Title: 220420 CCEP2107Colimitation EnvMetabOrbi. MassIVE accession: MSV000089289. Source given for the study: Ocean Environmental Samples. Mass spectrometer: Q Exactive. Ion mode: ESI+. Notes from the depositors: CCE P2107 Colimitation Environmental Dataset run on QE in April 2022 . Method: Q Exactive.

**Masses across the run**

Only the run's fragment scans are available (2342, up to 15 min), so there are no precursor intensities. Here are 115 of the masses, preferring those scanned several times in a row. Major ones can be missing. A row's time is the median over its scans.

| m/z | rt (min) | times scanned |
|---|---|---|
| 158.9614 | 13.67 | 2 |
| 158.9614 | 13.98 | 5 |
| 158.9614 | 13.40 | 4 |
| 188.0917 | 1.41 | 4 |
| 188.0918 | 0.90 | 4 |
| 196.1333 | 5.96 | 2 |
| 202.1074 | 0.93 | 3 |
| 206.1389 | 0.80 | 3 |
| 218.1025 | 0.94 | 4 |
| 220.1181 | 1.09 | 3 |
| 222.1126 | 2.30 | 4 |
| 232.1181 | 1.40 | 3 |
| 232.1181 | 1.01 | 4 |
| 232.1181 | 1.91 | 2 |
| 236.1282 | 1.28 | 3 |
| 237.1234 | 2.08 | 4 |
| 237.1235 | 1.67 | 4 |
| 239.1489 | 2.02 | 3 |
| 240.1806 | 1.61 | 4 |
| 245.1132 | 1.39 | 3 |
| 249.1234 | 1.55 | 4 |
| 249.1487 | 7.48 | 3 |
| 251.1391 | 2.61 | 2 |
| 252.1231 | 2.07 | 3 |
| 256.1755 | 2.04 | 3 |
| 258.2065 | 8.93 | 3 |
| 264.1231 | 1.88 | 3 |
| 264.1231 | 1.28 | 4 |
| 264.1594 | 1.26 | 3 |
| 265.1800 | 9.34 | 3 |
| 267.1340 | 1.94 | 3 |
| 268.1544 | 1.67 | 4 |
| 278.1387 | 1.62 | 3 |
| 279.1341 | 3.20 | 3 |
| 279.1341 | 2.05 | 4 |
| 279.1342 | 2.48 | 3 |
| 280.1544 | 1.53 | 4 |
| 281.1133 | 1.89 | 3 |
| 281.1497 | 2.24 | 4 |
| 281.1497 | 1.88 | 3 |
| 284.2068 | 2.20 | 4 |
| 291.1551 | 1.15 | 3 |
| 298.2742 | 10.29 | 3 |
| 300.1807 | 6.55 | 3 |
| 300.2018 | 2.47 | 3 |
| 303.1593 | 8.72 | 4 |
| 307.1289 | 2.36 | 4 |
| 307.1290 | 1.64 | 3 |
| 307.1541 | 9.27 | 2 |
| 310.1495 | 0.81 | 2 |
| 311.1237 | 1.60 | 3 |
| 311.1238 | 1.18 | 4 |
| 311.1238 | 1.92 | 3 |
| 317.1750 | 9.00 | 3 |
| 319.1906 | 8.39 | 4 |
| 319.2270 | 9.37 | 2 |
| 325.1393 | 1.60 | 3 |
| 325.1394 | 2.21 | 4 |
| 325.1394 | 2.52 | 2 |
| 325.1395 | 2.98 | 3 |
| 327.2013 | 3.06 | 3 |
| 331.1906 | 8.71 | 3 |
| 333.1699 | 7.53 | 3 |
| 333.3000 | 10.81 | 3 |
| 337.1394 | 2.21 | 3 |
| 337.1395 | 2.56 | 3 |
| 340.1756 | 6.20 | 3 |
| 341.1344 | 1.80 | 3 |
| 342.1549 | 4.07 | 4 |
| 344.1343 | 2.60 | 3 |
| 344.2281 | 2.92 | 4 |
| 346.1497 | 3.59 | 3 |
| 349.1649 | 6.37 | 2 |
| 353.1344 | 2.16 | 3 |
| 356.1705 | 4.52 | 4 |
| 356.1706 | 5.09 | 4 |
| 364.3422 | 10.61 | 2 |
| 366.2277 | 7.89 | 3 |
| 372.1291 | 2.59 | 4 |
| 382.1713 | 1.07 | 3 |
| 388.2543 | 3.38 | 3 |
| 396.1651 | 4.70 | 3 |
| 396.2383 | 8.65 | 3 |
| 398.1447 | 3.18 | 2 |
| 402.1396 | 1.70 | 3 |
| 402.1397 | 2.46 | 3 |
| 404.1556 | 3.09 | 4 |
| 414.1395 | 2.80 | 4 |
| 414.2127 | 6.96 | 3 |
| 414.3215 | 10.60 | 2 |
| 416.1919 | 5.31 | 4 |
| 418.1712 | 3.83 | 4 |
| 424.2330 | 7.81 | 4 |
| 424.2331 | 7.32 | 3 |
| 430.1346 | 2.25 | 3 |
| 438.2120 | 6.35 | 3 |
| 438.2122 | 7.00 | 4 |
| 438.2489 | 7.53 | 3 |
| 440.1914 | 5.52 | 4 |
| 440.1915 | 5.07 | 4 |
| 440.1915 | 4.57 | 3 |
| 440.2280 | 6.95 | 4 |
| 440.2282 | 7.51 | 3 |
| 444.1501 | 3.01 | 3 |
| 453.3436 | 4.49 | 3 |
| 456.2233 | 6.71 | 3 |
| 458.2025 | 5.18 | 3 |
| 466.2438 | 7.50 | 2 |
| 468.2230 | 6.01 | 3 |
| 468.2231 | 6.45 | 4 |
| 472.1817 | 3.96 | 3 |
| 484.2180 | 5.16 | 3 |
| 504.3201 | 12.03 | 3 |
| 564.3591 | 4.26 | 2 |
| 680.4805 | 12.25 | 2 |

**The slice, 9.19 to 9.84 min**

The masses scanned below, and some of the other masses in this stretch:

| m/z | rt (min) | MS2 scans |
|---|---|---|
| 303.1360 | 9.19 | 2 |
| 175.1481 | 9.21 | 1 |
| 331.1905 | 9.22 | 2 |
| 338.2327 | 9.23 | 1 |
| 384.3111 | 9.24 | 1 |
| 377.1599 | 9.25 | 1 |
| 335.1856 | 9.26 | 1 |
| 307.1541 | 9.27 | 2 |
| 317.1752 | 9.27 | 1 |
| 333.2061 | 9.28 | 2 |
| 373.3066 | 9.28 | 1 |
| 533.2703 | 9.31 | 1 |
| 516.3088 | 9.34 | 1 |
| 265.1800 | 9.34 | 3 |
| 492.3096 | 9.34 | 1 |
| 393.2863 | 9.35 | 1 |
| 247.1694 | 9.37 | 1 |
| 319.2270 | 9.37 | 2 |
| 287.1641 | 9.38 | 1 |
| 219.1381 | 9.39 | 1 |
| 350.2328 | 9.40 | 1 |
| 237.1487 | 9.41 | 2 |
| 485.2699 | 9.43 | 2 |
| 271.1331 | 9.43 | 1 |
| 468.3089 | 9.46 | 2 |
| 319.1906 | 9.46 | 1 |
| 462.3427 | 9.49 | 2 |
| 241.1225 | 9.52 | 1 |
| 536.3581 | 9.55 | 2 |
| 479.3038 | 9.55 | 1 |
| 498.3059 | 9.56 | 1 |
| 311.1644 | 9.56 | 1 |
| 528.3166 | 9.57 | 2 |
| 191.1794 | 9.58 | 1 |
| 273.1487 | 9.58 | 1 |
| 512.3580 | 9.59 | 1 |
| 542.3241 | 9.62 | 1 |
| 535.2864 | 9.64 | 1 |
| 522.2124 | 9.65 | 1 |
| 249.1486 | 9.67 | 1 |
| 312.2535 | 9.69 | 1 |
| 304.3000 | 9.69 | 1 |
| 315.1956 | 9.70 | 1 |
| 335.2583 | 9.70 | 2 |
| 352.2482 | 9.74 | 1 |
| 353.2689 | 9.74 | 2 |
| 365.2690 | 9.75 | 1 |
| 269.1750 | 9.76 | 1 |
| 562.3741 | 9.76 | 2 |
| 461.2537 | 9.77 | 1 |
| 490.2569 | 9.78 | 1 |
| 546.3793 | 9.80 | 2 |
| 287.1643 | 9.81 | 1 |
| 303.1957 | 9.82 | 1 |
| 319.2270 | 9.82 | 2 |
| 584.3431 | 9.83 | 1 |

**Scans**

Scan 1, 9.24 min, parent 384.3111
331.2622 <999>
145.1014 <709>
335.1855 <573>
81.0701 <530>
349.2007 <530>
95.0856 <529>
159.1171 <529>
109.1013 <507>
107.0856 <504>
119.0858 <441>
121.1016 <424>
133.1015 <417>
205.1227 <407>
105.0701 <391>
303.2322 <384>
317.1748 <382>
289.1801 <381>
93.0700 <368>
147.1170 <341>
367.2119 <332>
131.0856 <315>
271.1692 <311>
Ion formula probably C22H42NO4+. Estimated probability 0.67.
Annotated peaks: 81.0701 C6H9+; 93.0700 C7H9+; 95.0856 C7H11+; 105.0701 C8H9+; 107.0856 C8H11+; 109.1013 C8H13+; 119.0858 C9H11+; 131.0856 C10H11+; 147.1170 C11H15+; 159.1171 C12H15+; 205.1227 C13H17O2+; 303.2322 C20H31O2+

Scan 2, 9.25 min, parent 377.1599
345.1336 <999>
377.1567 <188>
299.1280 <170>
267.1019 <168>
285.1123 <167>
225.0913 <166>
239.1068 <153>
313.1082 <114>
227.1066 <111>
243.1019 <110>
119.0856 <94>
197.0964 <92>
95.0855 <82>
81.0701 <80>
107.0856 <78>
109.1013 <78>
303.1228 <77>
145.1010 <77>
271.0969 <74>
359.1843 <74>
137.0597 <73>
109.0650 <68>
Likely formula C20H24O7 ([M+H]+, ion C20H25O7+). Estimated probability 0.89.
Annotated peaks: 81.0701 C6H9+; 95.0855 C7H11+; 107.0856 C8H11+; 109.0650 C7H9O+; 109.1013 C8H13+; 119.0856 C9H11+; 137.0597 C8H9O2+; 197.0964 C14H13O+; 225.0913 C15H13O2+; 227.1066 C15H15O2+; 239.1068 C16H15O2+; 243.1019 C15H15O3+; 267.1019 C17H15O3+; 271.0969 C16H15O4+; 285.1123 C17H17O4+ (C3H8O3 lost); 299.1280 C18H19O4+ (C2H6O3 lost); 303.1228 C17H19O5+ (C3H6O2 lost); 313.1082 C18H17O5+; 345.1336 C19H21O6+ (CH4O lost); 377.1567 precursor

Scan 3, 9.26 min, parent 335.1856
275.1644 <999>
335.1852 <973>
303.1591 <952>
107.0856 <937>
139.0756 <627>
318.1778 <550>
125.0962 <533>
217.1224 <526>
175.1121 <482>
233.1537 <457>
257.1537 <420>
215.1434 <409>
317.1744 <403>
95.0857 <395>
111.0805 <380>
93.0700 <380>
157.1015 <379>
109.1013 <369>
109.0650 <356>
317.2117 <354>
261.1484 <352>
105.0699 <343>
The ion is C19H27O5+. Estimated probability 1.00.
Annotated peaks: 93.0700 C7H9+; 95.0857 C7H11+; 105.0699 C8H9+; 107.0856 C8H11+; 109.0650 C7H9O+; 109.1013 C8H13+; 111.0805 C7H11O+; 125.0962 C8H13O+; 139.0756 C8H11O2+; 157.1015 C12H13+; 175.1121 C12H15O+; 215.1434 C15H19O+; 217.1224 C14H17O2+; 233.1537 C15H21O2+; 257.1537 C17H21O2+ (C2H6O3 lost); 261.1484 C16H21O3+ (C3H6O2 lost); 275.1644 C17H23O3+ (C2H4O2 lost); 303.1591 C18H23O4+ (CH4O lost); 317.1744 C19H25O4+ (H2O lost); 335.1852 precursor

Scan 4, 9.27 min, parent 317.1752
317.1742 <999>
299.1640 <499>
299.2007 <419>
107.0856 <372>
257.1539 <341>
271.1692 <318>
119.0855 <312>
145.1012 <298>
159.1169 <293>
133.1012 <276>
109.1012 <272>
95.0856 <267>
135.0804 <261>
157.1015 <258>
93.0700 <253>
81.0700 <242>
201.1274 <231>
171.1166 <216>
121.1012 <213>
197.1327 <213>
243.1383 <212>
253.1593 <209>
The ion is C19H25O4+. Estimated probability 1.00.
Annotated peaks: 81.0700 C6H9+; 93.0700 C7H9+; 95.0856 C7H11+; 107.0856 C8H11+; 109.1012 C8H13+; 119.0855 C9H11+; 135.0804 C9H11O+; 157.1015 C12H13+; 159.1169 C12H15+; 171.1166 C13H15+; 197.1327 C15H17+; 201.1274 C14H17O+; 243.1383 C16H19O2+ (C3H6O2 lost); 253.1593 C18H21O+ (CH2O2 + H2O lost); 257.1539 C17H21O2+ (C2H4O2 lost); 271.1692 C18H23O2+ (CH2O2 lost); 299.1640 C19H23O3+ (H2O lost); 317.1742 precursor

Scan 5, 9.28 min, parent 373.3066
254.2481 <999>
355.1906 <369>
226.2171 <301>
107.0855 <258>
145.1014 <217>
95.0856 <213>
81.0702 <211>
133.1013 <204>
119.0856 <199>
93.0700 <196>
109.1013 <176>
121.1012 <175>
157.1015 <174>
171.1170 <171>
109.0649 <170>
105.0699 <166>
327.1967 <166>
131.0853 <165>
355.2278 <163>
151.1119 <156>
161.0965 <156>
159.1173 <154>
Fragments with one fitting formula: 171.1170 C13H15+, 159.1173 C12H15+, 157.1015 C12H13+, 151.1119 C10H15O+, 131.0853 C10H11+, 119.0856 C9H11+, 109.1013 C8H13+, 109.0649 C7H9O+, 107.0855 C8H11+, 105.0699 C8H9+, 95.0856 C7H11+, 93.0700 C7H9+, 81.0702 C6H9+.

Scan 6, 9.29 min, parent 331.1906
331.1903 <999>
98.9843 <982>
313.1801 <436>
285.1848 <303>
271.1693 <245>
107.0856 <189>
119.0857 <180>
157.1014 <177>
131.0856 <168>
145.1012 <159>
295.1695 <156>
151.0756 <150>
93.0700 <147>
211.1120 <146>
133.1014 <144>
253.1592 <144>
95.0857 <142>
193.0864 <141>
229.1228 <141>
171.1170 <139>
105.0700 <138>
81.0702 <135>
The ion is C20H27O4+. Estimated probability 1.00.
Annotated peaks: 81.0702 C6H9+; 93.0700 C7H9+; 95.0857 C7H11+; 105.0700 C8H9+; 107.0856 C8H11+; 119.0857 C9H11+; 131.0856 C10H11+; 151.0756 C9H11O2+; 157.1014 C12H13+; 171.1170 C13H15+; 193.0864 C11H13O3+; 211.1120 C15H15O+; 229.1228 C15H17O2+; 253.1592 C18H21O+ (C2H6O3 lost); 271.1693 C18H23O2+ (C2H4O2 lost); 285.1848 C19H25O2+ (CH2O2 lost); 295.1695 C20H23O2+ (2 H2O lost); 313.1801 C20H25O3+ (H2O lost); 331.1903 precursor

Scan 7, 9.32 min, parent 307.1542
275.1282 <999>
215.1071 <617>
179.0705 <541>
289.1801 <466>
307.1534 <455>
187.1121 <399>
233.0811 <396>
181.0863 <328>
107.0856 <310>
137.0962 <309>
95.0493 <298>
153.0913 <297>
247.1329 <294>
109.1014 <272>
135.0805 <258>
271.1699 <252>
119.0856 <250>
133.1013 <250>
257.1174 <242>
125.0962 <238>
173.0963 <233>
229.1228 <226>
Likely formula C17H22O5 ([M+H]+, ion C17H23O5+). Estimated probability 0.90.
Annotated peaks: 95.0493 C6H7O+; 107.0856 C8H11+; 109.1014 C8H13+; 119.0856 C9H11+; 125.0962 C8H13O+; 135.0805 C9H11O+; 137.0962 C9H13O+; 153.0913 C9H13O2+; 173.0963 C12H13O+; 179.0705 C10H11O3+; 181.0863 C10H13O3+; 187.1121 C13H15O+; 215.1071 C14H15O2+ (C3H8O3 lost); 229.1228 C15H17O2+ (C2H6O3 lost); 233.0811 C13H13O4+ (C4H10O lost); 247.1329 C15H19O3+ (C2H4O2 lost); 257.1174 C16H17O3+; 275.1282 C16H19O4+ (CH4O lost); 307.1534 precursor

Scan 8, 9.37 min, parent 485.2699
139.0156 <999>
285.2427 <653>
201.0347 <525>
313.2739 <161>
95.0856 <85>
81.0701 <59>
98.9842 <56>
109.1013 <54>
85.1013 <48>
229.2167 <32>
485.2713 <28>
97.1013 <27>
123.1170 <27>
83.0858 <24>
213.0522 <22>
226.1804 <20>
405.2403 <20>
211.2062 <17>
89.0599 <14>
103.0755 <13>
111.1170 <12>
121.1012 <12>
Fragments with one fitting formula: 109.1013 C8H13+, 95.0856 C7H11+, 81.0701 C6H9+.

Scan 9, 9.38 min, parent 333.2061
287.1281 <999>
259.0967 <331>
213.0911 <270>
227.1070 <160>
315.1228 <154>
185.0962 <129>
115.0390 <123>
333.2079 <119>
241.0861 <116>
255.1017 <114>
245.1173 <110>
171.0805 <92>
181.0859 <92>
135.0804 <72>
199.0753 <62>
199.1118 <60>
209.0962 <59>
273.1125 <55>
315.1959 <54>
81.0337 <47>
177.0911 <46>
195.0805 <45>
Ion formula probably C20H29O4+. Much of the strong signal is not assigned to this ion.

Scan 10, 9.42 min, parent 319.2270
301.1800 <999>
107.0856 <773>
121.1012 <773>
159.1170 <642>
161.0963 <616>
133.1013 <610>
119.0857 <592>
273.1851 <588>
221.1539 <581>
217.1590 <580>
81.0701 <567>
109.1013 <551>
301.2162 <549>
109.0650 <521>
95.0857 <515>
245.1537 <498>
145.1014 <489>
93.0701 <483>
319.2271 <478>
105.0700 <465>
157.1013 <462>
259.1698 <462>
The ion is C20H31O3+. Estimated probability 1.00.
Annotated peaks: 81.0701 C6H9+; 93.0701 C7H9+; 95.0857 C7H11+; 105.0700 C8H9+; 107.0856 C8H11+; 109.0650 C7H9O+; 109.1013 C8H13+; 119.0857 C9H11+; 157.1013 C12H13+; 159.1170 C12H15+; 161.0963 C11H13O+; 217.1590 C15H21O+; 221.1539 C14H21O2+ (C6H10O lost); 245.1537 C16H21O2+ (C4H10O lost); 259.1698 C17H23O2+ (C3H8O lost); 273.1851 C18H25O2+ (C2H6O lost); 301.2162 C20H29O2+ (H2O lost); 319.2271 precursor

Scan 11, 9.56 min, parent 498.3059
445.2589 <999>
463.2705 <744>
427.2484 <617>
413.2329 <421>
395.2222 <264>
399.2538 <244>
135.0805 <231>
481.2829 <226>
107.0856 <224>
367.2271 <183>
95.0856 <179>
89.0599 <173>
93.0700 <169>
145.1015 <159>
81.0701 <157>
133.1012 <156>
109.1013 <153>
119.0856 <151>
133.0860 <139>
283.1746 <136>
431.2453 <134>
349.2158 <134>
Likely formula C26H40O8 ([M+NH4]+, ion C26H44NO8+). Estimated probability 0.99.
Annotated peaks: 81.0701 C6H9+; 89.0599 C4H9O2+; 93.0700 C7H9+; 95.0856 C7H11+; 107.0856 C8H11+; 109.1013 C8H13+; 119.0856 C9H11+; 135.0805 C9H11O+; 283.1746 C12H27O7+; 349.2158 C24H29O2+; 367.2271 C24H31O3+; 395.2222 C25H31O4+; 399.2538 C25H35O4+; 413.2329 C25H33O5+; 427.2484 C26H35O5+; 445.2589 C26H37O6+ (2 H2O + NH3 lost); 463.2705 C26H39O7+ (H2O + NH3 lost)

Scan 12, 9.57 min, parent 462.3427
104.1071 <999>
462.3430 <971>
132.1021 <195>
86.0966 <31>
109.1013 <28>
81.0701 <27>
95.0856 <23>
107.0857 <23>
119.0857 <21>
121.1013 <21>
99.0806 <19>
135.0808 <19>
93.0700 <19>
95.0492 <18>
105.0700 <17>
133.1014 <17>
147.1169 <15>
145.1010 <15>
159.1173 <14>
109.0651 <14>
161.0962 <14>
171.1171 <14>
[M+H]+ of C24H47NO7; a weak lead is LDGCC 14:0, CCCCCCCCCCCCCC(=O)OCC(O)COC(OCC[N+](C)(C)C)C(=O)[O-] or something close to it. Estimated probability 0.66.
Structure candidates for C24H47NO7 [M+H]+, most likely first: LDGCC 14:0, CCCCCCCCCCCCCC(=O)OCC(O)COC(OCC[N+](C)(C)C)C(=O)[O-]: 0.44; not listed: 0.56
Annotated peaks: 104.1071 C5H14NO+; 132.1021 C6H14NO2+; 462.3430 precursor

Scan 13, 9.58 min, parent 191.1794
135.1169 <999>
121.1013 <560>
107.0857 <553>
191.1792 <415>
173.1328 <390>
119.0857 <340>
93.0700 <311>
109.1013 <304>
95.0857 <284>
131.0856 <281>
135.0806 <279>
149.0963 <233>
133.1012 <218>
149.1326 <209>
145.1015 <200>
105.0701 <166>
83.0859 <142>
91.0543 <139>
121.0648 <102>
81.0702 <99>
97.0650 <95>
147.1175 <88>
The ion is C14H23+. Estimated probability 1.00.
Annotated peaks: 81.0702 C6H9+; 83.0859 C6H11+; 91.0543 C7H7+; 93.0700 C7H9+ (C7H14 lost); 95.0857 C7H11+ (C7H12 lost); 105.0701 C8H9+ (C6H14 lost); 107.0857 C8H11+ (C6H12 lost); 109.1013 C8H13+ (C6H10 lost); 119.0857 C9H11+ (C5H12 lost); 135.1169 C10H15+ (C4H8 lost); 147.1175 C11H15+ (C3H8 lost); 149.1326 C11H17+ (C3H6 lost); 191.1792 precursor

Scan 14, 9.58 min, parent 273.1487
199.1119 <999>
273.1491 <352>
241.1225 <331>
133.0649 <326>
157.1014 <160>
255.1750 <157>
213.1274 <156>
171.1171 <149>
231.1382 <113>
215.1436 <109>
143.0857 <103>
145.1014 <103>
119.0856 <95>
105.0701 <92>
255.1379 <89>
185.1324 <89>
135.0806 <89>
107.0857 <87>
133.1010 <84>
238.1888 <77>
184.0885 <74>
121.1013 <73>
The ion is C17H21O3+. Estimated probability 0.99.
Annotated peaks: 105.0701 C8H9+; 107.0857 C8H11+; 119.0856 C9H11+; 133.0649 C9H9O+; 135.0806 C9H11O+; 143.0857 C11H11+; 157.1014 C12H13+; 171.1171 C13H15+; 185.1324 C14H17+ (C3H4O3 lost); 199.1119 C14H15O+ (C3H6O2 lost); 213.1274 C15H17O+ (C2H4O2 lost); 215.1436 C15H19O+ (C2H2O2 lost); 231.1382 C15H19O2+ (C2H2O lost); 241.1225 C16H17O2+ (CH4O lost); 255.1379 C17H19O2+ (H2O lost); 273.1491 precursor

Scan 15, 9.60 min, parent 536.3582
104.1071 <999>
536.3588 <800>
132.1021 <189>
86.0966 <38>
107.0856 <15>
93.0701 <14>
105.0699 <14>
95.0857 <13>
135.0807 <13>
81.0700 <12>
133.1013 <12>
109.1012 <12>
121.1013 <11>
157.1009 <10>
Ion formula probably C30H50NO7+. This scan alone may not settle the call. Estimated probability 0.87.
Annotated peaks: 104.1071 C5H14NO+; 132.1021 C6H14NO2+; 536.3588 precursor

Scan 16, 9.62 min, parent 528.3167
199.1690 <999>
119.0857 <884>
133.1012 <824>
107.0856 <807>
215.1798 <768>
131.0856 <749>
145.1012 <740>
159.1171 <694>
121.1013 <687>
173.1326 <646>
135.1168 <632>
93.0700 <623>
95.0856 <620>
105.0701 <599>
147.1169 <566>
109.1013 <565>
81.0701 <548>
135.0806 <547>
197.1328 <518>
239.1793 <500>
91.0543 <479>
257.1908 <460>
Ion formula probably C27H46NO9+. Estimated probability 0.60.
Annotated peaks: 81.0701 C6H9+; 91.0543 C7H7+; 93.0700 C7H9+; 95.0856 C7H11+; 105.0701 C8H9+; 107.0856 C8H11+; 109.1013 C8H13+; 119.0857 C9H11+; 131.0856 C10H11+; 135.0806 C9H11O+; 135.1168 C10H15+; 147.1169 C11H15+; 159.1171 C12H15+; 173.1326 C13H17+; 197.1328 C15H17+; 199.1690 C12H23O2+; 215.1798 C16H23+; 239.1793 C18H23+; 257.1908 C18H25O+

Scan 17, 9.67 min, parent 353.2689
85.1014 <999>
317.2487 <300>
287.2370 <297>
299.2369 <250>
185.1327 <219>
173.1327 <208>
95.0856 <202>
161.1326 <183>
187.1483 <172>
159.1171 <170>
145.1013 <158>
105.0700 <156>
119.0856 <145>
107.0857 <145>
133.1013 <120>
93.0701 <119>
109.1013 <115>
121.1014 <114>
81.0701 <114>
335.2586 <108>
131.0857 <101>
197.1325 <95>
Likely formula C21H36O4 ([M+H]+, ion C21H37O4+). Estimated probability 0.87.
Annotated peaks: 81.0701 C6H9+; 85.1014 C6H13+; 93.0701 C7H9+; 95.0856 C7H11+; 105.0700 C8H9+; 107.0857 C8H11+; 109.1013 C8H13+; 119.0856 C9H11+; 131.0857 C10H11+; 159.1171 C12H15+; 161.1326 C12H17+; 173.1327 C13H17+; 185.1327 C14H17+; 187.1483 C14H19+; 287.2370 C20H31O+; 299.2369 C21H31O+ (3 H2O lost); 317.2487 C21H33O2+ (2 H2O lost); 335.2586 C21H35O3+ (H2O lost)

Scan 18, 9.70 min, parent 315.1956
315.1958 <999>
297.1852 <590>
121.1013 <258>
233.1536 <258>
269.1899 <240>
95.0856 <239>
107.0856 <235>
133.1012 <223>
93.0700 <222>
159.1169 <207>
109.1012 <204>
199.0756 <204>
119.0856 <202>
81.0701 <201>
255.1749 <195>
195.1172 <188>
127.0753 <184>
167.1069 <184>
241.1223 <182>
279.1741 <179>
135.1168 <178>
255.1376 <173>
The ion is C20H27O3+. Estimated probability 1.00.
Annotated peaks: 81.0701 C6H9+; 93.0700 C7H9+; 95.0856 C7H11+; 107.0856 C8H11+; 109.1012 C8H13+; 119.0856 C9H11+; 127.0753 C7H11O2+; 135.1168 C10H15+; 159.1169 C12H15+; 167.1069 C10H15O2+; 195.1172 C15H15+; 199.0756 C13H11O2+; 233.1536 C15H21O2+ (C5H6O lost); 241.1223 C16H17O2+ (C4H10O lost); 255.1376 C17H19O2+ (C3H8O lost); 255.1749 C18H23O+ (C2H4O2 lost); 269.1899 C19H25O+ (CH2O2 lost); 279.1741 C20H23O+ (2 H2O lost); 297.1852 C20H25O2+ (H2O lost); 315.1958 precursor

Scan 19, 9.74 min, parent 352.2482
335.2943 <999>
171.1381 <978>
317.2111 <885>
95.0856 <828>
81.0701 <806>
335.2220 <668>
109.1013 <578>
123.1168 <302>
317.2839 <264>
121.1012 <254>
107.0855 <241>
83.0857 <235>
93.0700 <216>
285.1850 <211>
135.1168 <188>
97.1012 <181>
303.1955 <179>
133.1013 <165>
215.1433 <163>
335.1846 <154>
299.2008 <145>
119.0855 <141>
Likely formula C20H30O4 ([M+NH4]+, ion C20H34NO4+). Estimated probability 0.99.
Annotated peaks: 81.0701 C6H9+; 83.0857 C6H11+; 93.0700 C7H9+; 95.0856 C7H11+; 97.1012 C7H13+; 107.0855 C8H11+; 109.1013 C8H13+; 119.0855 C9H11+; 123.1168 C9H15+; 135.1168 C10H15+; 171.1381 C10H19O2+; 285.1850 C19H25O2+; 299.2008 C20H27O2+ (2 H2O + NH3 lost); 303.1955 C19H27O3+; 317.2111 C20H29O3+ (H2O + NH3 lost); 335.2220 C20H31O4+ (NH3 lost)

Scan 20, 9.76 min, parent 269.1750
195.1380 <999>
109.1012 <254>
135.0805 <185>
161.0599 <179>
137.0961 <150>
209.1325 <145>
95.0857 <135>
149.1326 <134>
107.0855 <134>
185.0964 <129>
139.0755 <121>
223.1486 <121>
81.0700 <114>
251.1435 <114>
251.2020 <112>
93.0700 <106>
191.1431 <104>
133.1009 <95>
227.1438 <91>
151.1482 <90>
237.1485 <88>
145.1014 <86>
Likely formula C15H24O4 ([M+H]+, ion C15H25O4+). Estimated probability 0.86.
Annotated peaks: 81.0700 C6H9+; 93.0700 C7H9+; 95.0857 C7H11+; 107.0855 C8H11+; 109.1012 C8H13+; 135.0805 C9H11O+; 137.0961 C9H13O+; 139.0755 C8H11O2+; 149.1326 C11H17+; 151.1482 C11H19+; 185.0964 C13H13O+; 191.1431 C13H19O+ (C2H6O3 lost); 195.1380 C12H19O2+ (C3H6O2 lost); 237.1485 C14H21O3+ (CH4O lost)

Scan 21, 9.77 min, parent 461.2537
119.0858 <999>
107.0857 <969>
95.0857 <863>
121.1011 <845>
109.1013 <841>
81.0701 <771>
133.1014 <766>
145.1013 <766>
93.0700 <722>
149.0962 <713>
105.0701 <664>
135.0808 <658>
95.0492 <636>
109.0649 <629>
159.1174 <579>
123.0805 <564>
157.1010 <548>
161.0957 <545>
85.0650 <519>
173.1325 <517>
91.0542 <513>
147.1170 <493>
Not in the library, but it fragments like Atranone B (COC1=C(C(C)C)C2CC=C(C)C3OC(C)(O)C4C(=O)OC(=C(C)CCC2(C)OC1=O)C34) offset by +14.0157 = +CH2. Formula C26H36O7, [M+H]+. The formula is firmer than the structure.
Annotated peaks: 81.0701 C6H9+; 91.0542 C7H7+; 93.0700 C7H9+; 95.0492 C6H7O+; 95.0857 C7H11+; 105.0701 C8H9+; 107.0857 C8H11+; 109.0649 C7H9O+; 109.1013 C8H13+; 119.0858 C9H11+; 123.0805 C8H11O+; 135.0808 C9H11O+; 147.1170 C11H15+; 149.0962 C10H13O+; 157.1010 C12H13+; 159.1174 C12H15+; 161.0957 C11H13O+; 173.1325 C13H17+

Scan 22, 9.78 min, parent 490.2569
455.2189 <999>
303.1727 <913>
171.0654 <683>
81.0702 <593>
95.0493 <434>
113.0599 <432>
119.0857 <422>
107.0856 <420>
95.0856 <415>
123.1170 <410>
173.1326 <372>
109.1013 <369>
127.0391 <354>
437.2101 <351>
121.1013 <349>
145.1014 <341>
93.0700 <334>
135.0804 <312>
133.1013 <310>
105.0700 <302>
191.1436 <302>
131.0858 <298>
Ion formula probably C23H41NO8P+. This ion alone may not settle the call. Estimated probability 0.74.
Annotated peaks: 81.0702 C6H9+; 93.0700 C7H9+; 95.0493 C6H7O+; 95.0856 C7H11+; 105.0700 C8H9+; 107.0856 C8H11+; 109.1013 C8H13+; 113.0599 C6H9O2+; 119.0857 C9H11+; 123.1170 C9H15+; 127.0391 C6H7O3+; 131.0858 C10H11+; 135.0804 C9H11O+; 171.0654 C8H11O4+; 173.1326 C13H17+; 191.1436 C13H19O+; 303.1727 C15H28O4P+; 437.2101 C23H34O6P+ (2 H2O + NH3 lost); 455.2189 C23H36O7P+ (H2O + NH3 lost)

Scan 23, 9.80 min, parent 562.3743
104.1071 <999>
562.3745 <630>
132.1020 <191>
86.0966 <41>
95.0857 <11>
[M+H]+ of C32H51NO7; a weak lead is LDGCC 22:6, CCC=CCC=CCC=CCC=CCC=CCC=CCCC(=O)OCC(O)COC(OCC[N+](C)(C)C)C(=O)[O-] or something close to it. Estimated probability 0.67. Likely class: Glycerolipids.
Annotated peaks: 86.0966 C5H12N+; 104.1071 C5H14NO+; 132.1020 C6H14NO2+; 562.3745 precursor

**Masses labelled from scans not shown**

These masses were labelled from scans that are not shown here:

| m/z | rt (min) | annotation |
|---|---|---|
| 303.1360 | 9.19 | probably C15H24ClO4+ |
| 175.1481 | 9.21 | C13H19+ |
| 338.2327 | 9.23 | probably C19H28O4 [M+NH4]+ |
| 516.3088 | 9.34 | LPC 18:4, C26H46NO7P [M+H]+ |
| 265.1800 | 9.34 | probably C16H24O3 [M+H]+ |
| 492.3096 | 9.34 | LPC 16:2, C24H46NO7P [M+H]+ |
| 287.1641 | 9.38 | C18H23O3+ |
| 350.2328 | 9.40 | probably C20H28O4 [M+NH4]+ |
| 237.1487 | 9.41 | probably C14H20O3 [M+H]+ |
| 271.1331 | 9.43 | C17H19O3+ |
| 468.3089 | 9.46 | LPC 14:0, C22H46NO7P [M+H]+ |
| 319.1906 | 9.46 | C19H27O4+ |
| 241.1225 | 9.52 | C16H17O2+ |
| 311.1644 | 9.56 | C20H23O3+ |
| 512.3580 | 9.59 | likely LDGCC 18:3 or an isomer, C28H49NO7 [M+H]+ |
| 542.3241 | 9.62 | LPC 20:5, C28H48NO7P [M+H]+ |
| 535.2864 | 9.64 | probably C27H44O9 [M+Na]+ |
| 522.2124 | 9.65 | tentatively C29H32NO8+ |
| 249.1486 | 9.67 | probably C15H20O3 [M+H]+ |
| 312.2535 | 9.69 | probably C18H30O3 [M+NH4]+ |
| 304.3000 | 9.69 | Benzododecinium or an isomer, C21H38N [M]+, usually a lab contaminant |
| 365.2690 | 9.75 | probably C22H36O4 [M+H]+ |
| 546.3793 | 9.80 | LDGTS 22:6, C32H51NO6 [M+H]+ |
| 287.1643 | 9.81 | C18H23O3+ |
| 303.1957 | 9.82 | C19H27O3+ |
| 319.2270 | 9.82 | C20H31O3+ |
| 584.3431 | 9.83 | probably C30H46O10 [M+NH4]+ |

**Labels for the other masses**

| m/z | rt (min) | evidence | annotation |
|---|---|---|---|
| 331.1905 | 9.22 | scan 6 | C20H27O4+ |
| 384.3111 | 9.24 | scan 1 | tentatively C22H42NO4+ |
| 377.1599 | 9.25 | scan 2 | probably C20H24O7 [M+H]+ |
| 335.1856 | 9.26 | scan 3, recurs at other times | C19H27O5+ (perhaps background, or a peak's tail) |
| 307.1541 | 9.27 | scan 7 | probably C17H22O5 [M+H]+ |
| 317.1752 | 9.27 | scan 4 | C19H25O4+ |
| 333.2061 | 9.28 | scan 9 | tentatively C20H29O4+ (the spectrum may be mixed) |
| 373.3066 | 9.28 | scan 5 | unlabelled |
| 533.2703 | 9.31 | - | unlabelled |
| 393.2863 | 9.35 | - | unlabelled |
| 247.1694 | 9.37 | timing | probably [M+H-H2O]+ of the molecule that gives 265.1800 (C16H24O3) |
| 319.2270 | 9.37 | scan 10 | C20H31O3+ |
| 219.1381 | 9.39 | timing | probably [M+H-H2O]+ of the molecule that gives 237.1487 (C14H20O3) |
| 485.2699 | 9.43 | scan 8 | unlabelled |
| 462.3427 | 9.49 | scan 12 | tentatively LDGCC 14:0 or an isomer, C24H47NO7 [M+H]+ |
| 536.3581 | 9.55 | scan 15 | tentatively C30H50NO7+ |
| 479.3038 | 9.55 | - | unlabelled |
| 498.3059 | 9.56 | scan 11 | probably C26H40O8 [M+NH4]+ |
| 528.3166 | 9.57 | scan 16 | tentatively C27H46NO9+ |
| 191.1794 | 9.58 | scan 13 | C14H23+ |
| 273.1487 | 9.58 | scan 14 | C17H21O3+ |
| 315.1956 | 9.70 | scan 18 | C20H27O3+ |
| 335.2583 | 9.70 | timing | probably [M+H-H2O]+ of the molecule that gives 353.2689 (C21H36O4) |
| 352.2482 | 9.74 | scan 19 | probably C20H30O4 [M+NH4]+ |
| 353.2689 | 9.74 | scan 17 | probably C21H36O4 [M+H]+ |
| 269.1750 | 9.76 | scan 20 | probably C15H24O4 [M+H]+ |
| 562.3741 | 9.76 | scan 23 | tentatively LDGCC 22:6 or an isomer, C32H51NO7 [M+H]+ |
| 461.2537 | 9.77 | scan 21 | probably C26H36O7 [M+H]+ |
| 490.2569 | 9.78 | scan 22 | tentatively C23H41NO8P+ |

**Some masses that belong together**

- At 9.34 min, 2 masses probably come from one molecule, C16H24O3: 265.1800 [M+H]+ and 247.1694 [M+H-H2O]+.
- At 9.41 min, 2 masses probably come from one molecule, C14H20O3: 237.1487 [M+H]+ and 219.1381 [M+H-H2O]+.
- At 9.74 min, 2 masses probably come from one molecule, C21H36O4: 353.2689 [M+H]+ and 335.2583 [M+H-H2O]+.